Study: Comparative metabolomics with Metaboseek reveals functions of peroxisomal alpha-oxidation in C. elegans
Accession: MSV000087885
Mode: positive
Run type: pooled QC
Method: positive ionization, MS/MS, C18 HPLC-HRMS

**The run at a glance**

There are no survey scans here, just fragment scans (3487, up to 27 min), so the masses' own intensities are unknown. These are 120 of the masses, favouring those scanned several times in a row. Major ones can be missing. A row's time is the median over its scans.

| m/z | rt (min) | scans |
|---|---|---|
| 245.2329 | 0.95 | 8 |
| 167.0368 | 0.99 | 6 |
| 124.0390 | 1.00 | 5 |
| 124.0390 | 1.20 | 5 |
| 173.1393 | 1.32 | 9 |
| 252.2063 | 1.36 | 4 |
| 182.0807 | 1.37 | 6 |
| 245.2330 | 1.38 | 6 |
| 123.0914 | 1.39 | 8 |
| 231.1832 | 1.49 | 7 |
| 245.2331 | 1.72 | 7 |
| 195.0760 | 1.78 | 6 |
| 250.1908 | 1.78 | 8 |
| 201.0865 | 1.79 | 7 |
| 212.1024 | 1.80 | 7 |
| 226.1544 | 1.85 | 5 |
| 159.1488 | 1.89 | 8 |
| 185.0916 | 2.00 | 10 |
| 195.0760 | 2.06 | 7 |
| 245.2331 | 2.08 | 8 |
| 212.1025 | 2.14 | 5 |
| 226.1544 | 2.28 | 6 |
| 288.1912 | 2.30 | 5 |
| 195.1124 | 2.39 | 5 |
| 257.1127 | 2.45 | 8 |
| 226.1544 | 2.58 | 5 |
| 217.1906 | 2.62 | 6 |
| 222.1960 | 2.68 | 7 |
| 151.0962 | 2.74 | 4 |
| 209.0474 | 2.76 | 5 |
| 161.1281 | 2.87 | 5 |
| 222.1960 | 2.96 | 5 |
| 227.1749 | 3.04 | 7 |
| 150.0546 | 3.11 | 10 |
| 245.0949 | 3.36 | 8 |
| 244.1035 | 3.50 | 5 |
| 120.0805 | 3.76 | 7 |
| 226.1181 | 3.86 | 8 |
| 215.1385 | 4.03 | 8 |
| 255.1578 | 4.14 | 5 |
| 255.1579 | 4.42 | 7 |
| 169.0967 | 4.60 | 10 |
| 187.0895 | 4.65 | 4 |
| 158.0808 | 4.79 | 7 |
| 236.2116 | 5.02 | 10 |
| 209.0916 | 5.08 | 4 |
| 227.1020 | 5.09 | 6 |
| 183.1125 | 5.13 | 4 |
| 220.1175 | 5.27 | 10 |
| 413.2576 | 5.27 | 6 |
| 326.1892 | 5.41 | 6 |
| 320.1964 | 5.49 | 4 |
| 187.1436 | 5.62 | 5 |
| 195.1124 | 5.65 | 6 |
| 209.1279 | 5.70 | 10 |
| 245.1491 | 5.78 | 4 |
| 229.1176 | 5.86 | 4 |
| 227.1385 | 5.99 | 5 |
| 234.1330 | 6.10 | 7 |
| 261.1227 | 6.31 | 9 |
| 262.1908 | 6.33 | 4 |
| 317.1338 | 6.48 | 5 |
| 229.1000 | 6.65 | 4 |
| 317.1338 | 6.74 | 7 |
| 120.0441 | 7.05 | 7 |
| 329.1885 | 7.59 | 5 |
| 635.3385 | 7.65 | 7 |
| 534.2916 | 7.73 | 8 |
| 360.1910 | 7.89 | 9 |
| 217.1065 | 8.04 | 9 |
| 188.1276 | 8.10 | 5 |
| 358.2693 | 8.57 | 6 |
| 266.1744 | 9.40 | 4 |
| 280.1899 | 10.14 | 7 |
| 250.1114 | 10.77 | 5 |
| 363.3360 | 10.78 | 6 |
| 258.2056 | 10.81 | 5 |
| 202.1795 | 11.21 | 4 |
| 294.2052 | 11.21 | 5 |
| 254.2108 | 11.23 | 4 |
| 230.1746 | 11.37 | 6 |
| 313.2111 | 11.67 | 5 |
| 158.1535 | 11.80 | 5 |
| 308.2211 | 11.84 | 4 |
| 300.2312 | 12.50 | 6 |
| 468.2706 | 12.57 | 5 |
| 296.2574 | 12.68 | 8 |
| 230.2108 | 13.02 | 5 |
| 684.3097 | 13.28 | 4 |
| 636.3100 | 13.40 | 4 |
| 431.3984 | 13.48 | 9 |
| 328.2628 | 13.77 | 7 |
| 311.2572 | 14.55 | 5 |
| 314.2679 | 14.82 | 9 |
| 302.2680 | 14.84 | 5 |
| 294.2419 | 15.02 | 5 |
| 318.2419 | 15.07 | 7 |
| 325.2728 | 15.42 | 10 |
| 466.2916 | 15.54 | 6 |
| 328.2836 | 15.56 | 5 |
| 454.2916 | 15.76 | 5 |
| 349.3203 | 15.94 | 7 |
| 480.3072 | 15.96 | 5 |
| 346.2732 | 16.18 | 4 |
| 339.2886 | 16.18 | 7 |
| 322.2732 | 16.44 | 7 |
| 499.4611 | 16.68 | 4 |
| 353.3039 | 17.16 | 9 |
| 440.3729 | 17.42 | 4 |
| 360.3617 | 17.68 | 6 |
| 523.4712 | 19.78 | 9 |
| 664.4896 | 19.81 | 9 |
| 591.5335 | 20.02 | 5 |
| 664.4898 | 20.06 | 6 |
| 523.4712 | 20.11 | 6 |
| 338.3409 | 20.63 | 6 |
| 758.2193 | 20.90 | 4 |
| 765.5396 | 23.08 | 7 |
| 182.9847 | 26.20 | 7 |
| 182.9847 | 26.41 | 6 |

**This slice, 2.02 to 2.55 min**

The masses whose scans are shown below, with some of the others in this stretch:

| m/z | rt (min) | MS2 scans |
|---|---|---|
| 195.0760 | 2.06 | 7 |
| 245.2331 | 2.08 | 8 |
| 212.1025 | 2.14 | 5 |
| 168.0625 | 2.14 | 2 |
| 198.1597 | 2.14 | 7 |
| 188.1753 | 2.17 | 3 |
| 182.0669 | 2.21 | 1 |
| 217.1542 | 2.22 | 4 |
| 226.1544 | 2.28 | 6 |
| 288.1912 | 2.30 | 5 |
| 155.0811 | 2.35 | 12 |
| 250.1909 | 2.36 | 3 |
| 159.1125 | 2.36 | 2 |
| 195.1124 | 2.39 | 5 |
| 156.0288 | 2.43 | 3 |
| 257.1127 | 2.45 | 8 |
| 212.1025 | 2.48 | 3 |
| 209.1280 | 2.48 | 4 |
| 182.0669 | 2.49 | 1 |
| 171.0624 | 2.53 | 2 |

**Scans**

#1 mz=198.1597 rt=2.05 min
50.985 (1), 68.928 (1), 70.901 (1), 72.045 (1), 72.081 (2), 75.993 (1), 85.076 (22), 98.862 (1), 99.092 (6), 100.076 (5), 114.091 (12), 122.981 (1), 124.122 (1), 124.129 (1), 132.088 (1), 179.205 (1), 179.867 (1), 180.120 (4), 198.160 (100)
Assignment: Composition C10H20N3O+; not identified further. (p = 0.99).
Annotated peaks:
- m/z 72.045 C3H6NO+ (loss of C7H14N2)
- m/z 72.081 C4H10N+ (loss of C6H10N2O)
- m/z 85.076 C4H9N2+ (loss of C6H11NO)
- m/z 99.092 C5H11N2+ (loss of C5H9NO)
- m/z 100.076 C5H10NO+ (loss of C5H10N2)
- m/z 114.091 C6H12NO+ (loss of C4H8N2)
- m/z 198.160 C10H20N3O+ (precursor)

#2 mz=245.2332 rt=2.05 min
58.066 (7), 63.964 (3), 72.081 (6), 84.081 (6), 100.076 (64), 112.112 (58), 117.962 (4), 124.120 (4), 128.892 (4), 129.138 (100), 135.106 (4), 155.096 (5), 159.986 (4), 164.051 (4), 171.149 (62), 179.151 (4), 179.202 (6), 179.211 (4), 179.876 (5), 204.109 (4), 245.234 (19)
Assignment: Putatively N1-acetylspermine (C12H28N4O, [M+H]+): CC(O)=NCCCNCCCCNCCCN. (Organic acids and derivatives / Carboxylic acids and derivatives).
Annotated peaks:
- m/z 58.066 C3H8N+ (loss of C9H21N3O)
- m/z 72.081 C4H10N+ (loss of C8H19N3O)
- m/z 84.081 C5H10N+ (loss of C7H19N3O)
- m/z 100.076 C5H10NO+ from *CCCN=C(C)O
- m/z 112.112 C7H14N+ (loss of C5H15N3O)
- m/z 129.138 C7H17N2+ from *CCCCNCCCN
- m/z 171.149 C9H19N2O+ from *CCCCNCCCN=C(C)O
- m/z 245.234 C12H29N4O+ (precursor)

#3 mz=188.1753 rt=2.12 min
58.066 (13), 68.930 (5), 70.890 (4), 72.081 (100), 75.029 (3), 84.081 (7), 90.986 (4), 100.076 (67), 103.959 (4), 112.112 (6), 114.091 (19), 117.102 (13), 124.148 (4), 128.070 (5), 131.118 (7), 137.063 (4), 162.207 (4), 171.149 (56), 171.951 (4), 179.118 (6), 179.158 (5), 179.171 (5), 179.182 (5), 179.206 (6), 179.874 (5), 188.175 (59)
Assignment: N1-Acetylspermidine, C9H21N3O, [M+H]+, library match (level 2). SMILES CC(=O)NCCCNCCCCN. Class: Organic acids and derivatives / Carboximidic acids and derivatives.
Annotated peaks:
- m/z 58.066 C3H8N+ (loss of C6H14N2O)
- m/z 72.081 C4H10N+ from *CCCCN
- m/z 84.081 C5H10N+ (loss of C4H12N2O)
- m/z 100.076 C5H10NO+ from *CCCNC(C)=O
- m/z 112.112 C7H14N+ (loss of C2H8N2O)
- m/z 114.091 C6H12NO+ (loss of C3H10N2)
- m/z 117.102 C5H13N2O+ from *NCCCNC(C)=O
- m/z 131.118 C6H15N2O+ from *CNCCCNC(C)=O
- m/z 171.149 C9H19N2O+ (loss of NH3)
- m/z 188.175 C9H22N3O+ (precursor)

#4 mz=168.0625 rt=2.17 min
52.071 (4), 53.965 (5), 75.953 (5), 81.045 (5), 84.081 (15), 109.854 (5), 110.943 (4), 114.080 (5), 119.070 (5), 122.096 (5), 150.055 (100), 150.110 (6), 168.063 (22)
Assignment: Low-mass fragments fit 119.070 C5H11O3+, 84.081 C5H10N+.

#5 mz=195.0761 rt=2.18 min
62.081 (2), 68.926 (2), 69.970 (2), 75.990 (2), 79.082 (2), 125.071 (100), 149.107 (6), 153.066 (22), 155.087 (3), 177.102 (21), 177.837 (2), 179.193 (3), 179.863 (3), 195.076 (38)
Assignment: Tentatively O=C(O)CC1NC(=O)C2CCCN2C1=O or a related isomer (C9H12N2O4, [M+H-H2O]+). This scan alone may not settle the call. (p = 0.55).
Annotated peaks:
- m/z 125.071 C6H9N2O+ (loss of C3H2O2)
- m/z 153.066 C7H9N2O2+ (loss of C2H2O)
- m/z 195.076 C9H11N2O3+ (precursor)

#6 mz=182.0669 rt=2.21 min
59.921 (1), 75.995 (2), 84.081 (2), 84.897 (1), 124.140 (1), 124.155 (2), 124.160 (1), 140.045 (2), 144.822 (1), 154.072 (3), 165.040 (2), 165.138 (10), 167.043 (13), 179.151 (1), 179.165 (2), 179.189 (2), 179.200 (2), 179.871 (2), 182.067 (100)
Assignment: Likely formula C6H7N5O2 ([M+H]+, ion C6H8N5O2+).

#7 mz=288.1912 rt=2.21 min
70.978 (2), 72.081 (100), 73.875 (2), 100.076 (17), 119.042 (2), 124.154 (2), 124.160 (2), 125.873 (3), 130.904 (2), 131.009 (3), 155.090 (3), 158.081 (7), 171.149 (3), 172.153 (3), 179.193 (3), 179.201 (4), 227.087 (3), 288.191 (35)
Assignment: Low-mass fragments fit 158.081 C7H12NO3+, 100.076 C5H10NO+, 72.081 C4H10N+. Ranked ion formulas (unconfirmed): C13H26N3O4+ 0.39.

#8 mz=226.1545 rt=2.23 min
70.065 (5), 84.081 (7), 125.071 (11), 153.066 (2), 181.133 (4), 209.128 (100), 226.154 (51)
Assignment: Likely formula C11H19N3O2 ([M+H]+, ion C11H20N3O2+). (p = 0.98). Class: Carboxylic acids and derivatives.
Annotated peaks:
- m/z 70.065 C4H8N+ (loss of C7H12N2O2)
- m/z 84.081 C5H10N+ (loss of C6H10N2O2)
- m/z 125.071 C6H9N2O+ (loss of C5H11NO)
- m/z 209.128 C11H17N2O2+ (loss of NH3)
- m/z 226.154 C11H20N3O2+ (precursor)
Structure candidates for C11H19N3O2 [M+H]+, most likely first:
- NCCCCC1NC(=O)C2CCCN2C1=O (0.40)
- not listed (0.60)

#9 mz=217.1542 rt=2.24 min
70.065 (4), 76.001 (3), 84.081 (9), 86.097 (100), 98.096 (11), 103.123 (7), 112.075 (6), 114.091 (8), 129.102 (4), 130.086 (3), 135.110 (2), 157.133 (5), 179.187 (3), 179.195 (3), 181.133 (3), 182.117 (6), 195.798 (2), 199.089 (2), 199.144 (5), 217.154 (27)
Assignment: Composition C10H21N2O3+; not identified further. (p = 1.00).
Annotated peaks:
- m/z 84.081 C5H10N+ (loss of C5H11NO3)
- m/z 86.097 C5H12N+ (loss of C5H9NO3)
- m/z 98.096 C6H12N+ (loss of C4H9NO3)
- m/z 103.123 C5H15N2+ (loss of C5H6O3)
- m/z 112.075 C6H10NO+ (loss of C4H11NO2)
- m/z 114.091 C6H12NO+ (loss of C4H9NO2)
- m/z 129.102 C6H13N2O+ (loss of C4H8O2)
- m/z 157.133 C8H17N2O+ (loss of C2H4O2)
- m/z 182.117 C10H16NO2+ (loss of H2O + NH3)
- m/z 199.144 C10H19N2O2+ (loss of H2O)
- m/z 217.154 C10H21N2O3+ (precursor)

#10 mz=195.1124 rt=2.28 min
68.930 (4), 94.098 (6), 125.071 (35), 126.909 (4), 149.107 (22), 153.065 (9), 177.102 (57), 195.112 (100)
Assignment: Composition C10H15N2O2+; not identified further. This scan alone may not settle the call. (p = 0.98).
Annotated peaks:
- m/z 125.071 C6H9N2O+ (loss of C4H6O)
- m/z 149.107 C9H13N2+ (loss of CH2O2)
- m/z 153.065 C7H9N2O2+ (loss of C3H6)
- m/z 177.102 C10H13N2O+ (loss of H2O)
- m/z 195.112 C10H15N2O2+ (precursor)

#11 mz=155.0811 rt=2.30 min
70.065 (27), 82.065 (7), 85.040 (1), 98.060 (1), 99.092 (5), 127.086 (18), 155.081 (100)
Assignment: Cyclo-prolylglycine, O=C1NCC(=O)N2CCCC12 or a close isomer (C7H10N2O2, [M+H]+). (p = 0.92). Class: Carboxylic acids and derivatives.
Annotated peaks:
- m/z 70.065 C4H8N+ (loss of C3H3NO2)
- m/z 82.065 C5H8N+ (loss of C2H3NO2)
- m/z 99.092 C5H11N2+ (loss of C2O2)
- m/z 127.086 C6H11N2O+ (loss of CO)
- m/z 155.081 C7H11N2O2+ (precursor)

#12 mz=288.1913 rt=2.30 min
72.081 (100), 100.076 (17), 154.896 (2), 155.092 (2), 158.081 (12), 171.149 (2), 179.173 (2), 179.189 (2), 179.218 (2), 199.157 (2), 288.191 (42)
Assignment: Likely formula C13H25N3O4 ([M+H]+, ion C13H26N3O4+). (p = 0.85).
Annotated peaks:
- m/z 72.081 C4H10N+
- m/z 100.076 C5H10NO+ (loss of C8H16N2O3)
- m/z 158.081 C7H12NO3+ (loss of C6H14N2O)
- m/z 288.191 C13H26N3O4+ (precursor)

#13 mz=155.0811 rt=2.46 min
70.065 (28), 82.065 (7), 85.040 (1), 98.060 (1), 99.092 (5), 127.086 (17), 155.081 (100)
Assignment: Cyclo-prolylglycine, O=C1NCC(=O)N2CCCC12 or a close isomer (C7H10N2O2, [M+H]+). (p = 0.92). Class: Carboxylic acids and derivatives.
Annotated peaks:
- m/z 70.065 C4H8N+ (loss of C3H3NO2)
- m/z 82.065 C5H8N+ (loss of C2H3NO2)
- m/z 99.092 C5H11N2+ (loss of C2O2)
- m/z 127.086 C6H11N2O+ (loss of CO)
- m/z 155.081 C7H11N2O2+ (precursor)

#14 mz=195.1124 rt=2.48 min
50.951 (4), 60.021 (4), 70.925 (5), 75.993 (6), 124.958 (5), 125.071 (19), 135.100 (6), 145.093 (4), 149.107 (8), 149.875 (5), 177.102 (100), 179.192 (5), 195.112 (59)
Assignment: Likely formula C10H14N2O2 ([M+H]+, ion C10H15N2O2+). (p = 0.83).
Annotated peaks:
- m/z 125.071 C6H9N2O+ (loss of C4H6O)
- m/z 149.107 C9H13N2+ (loss of CH2O2)
- m/z 177.102 C10H13N2O+ (loss of H2O)
- m/z 195.112 C10H15N2O2+ (precursor)

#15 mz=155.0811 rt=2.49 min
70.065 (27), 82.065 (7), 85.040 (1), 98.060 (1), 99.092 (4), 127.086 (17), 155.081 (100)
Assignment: Cyclo-prolylglycine, O=C1NCC(=O)N2CCCC12 or a close isomer (C7H10N2O2, [M+H]+). (p = 0.92). Class: Carboxylic acids and derivatives.
Annotated peaks:
- m/z 70.065 C4H8N+ (loss of C3H3NO2)
- m/z 82.065 C5H8N+ (loss of C2H3NO2)
- m/z 99.092 C5H11N2+ (loss of C2O2)
- m/z 127.086 C6H11N2O+ (loss of CO)
- m/z 155.081 C7H11N2O2+ (precursor)

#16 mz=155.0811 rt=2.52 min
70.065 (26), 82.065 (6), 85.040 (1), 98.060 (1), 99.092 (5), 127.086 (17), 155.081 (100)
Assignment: Cyclo-prolylglycine, O=C1NCC(=O)N2CCCC12 or a close isomer (C7H10N2O2, [M+H]+). (p = 0.92). Class: Carboxylic acids and derivatives.
Annotated peaks:
- m/z 70.065 C4H8N+ (loss of C3H3NO2)
- m/z 82.065 C5H8N+ (loss of C2H3NO2)
- m/z 99.092 C5H11N2+ (loss of C2O2)
- m/z 127.086 C6H11N2O+ (loss of CO)
- m/z 155.081 C7H11N2O2+ (precursor)

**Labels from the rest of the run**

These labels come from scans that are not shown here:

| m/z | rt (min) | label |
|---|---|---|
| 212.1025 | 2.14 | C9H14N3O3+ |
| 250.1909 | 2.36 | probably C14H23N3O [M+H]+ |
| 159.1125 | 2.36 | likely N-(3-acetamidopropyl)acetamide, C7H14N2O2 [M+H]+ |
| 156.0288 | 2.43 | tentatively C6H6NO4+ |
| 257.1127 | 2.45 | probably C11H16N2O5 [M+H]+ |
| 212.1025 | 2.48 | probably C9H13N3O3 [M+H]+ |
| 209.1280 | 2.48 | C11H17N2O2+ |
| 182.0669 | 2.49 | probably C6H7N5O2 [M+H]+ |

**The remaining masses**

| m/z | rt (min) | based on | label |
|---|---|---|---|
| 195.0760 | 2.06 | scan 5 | tentatively O=C(O)CC1NC(=O)C2CCCN2C1=O or an isomer, C9H12N2O4 [M+H-H2O]+ |
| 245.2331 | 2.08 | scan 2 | putatively N1-acetylspermine, C12H28N4O [M+H]+ |
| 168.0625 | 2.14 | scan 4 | unlabelled |
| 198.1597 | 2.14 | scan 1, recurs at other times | C10H20N3O+ (perhaps background, or a peak's tail) |
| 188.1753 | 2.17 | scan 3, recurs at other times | putatively N1-Acetylspermidine, C9H21N3O [M+H]+ (perhaps background, or a peak's tail) |
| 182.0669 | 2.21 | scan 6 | probably C6H7N5O2 [M+H]+ |
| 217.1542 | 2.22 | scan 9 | C10H21N2O3+ |
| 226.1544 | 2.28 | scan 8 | probably C11H19N3O2 [M+H]+ |
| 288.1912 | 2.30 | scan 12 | probably C13H25N3O4 [M+H]+ |
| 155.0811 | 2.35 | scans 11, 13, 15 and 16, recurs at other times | Cyclo-prolylglycine or an isomer, C7H10N2O2 [M+H]+ (perhaps background, or a peak's tail) |
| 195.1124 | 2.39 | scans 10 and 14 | probably C10H14N2O2 [M+H]+ |
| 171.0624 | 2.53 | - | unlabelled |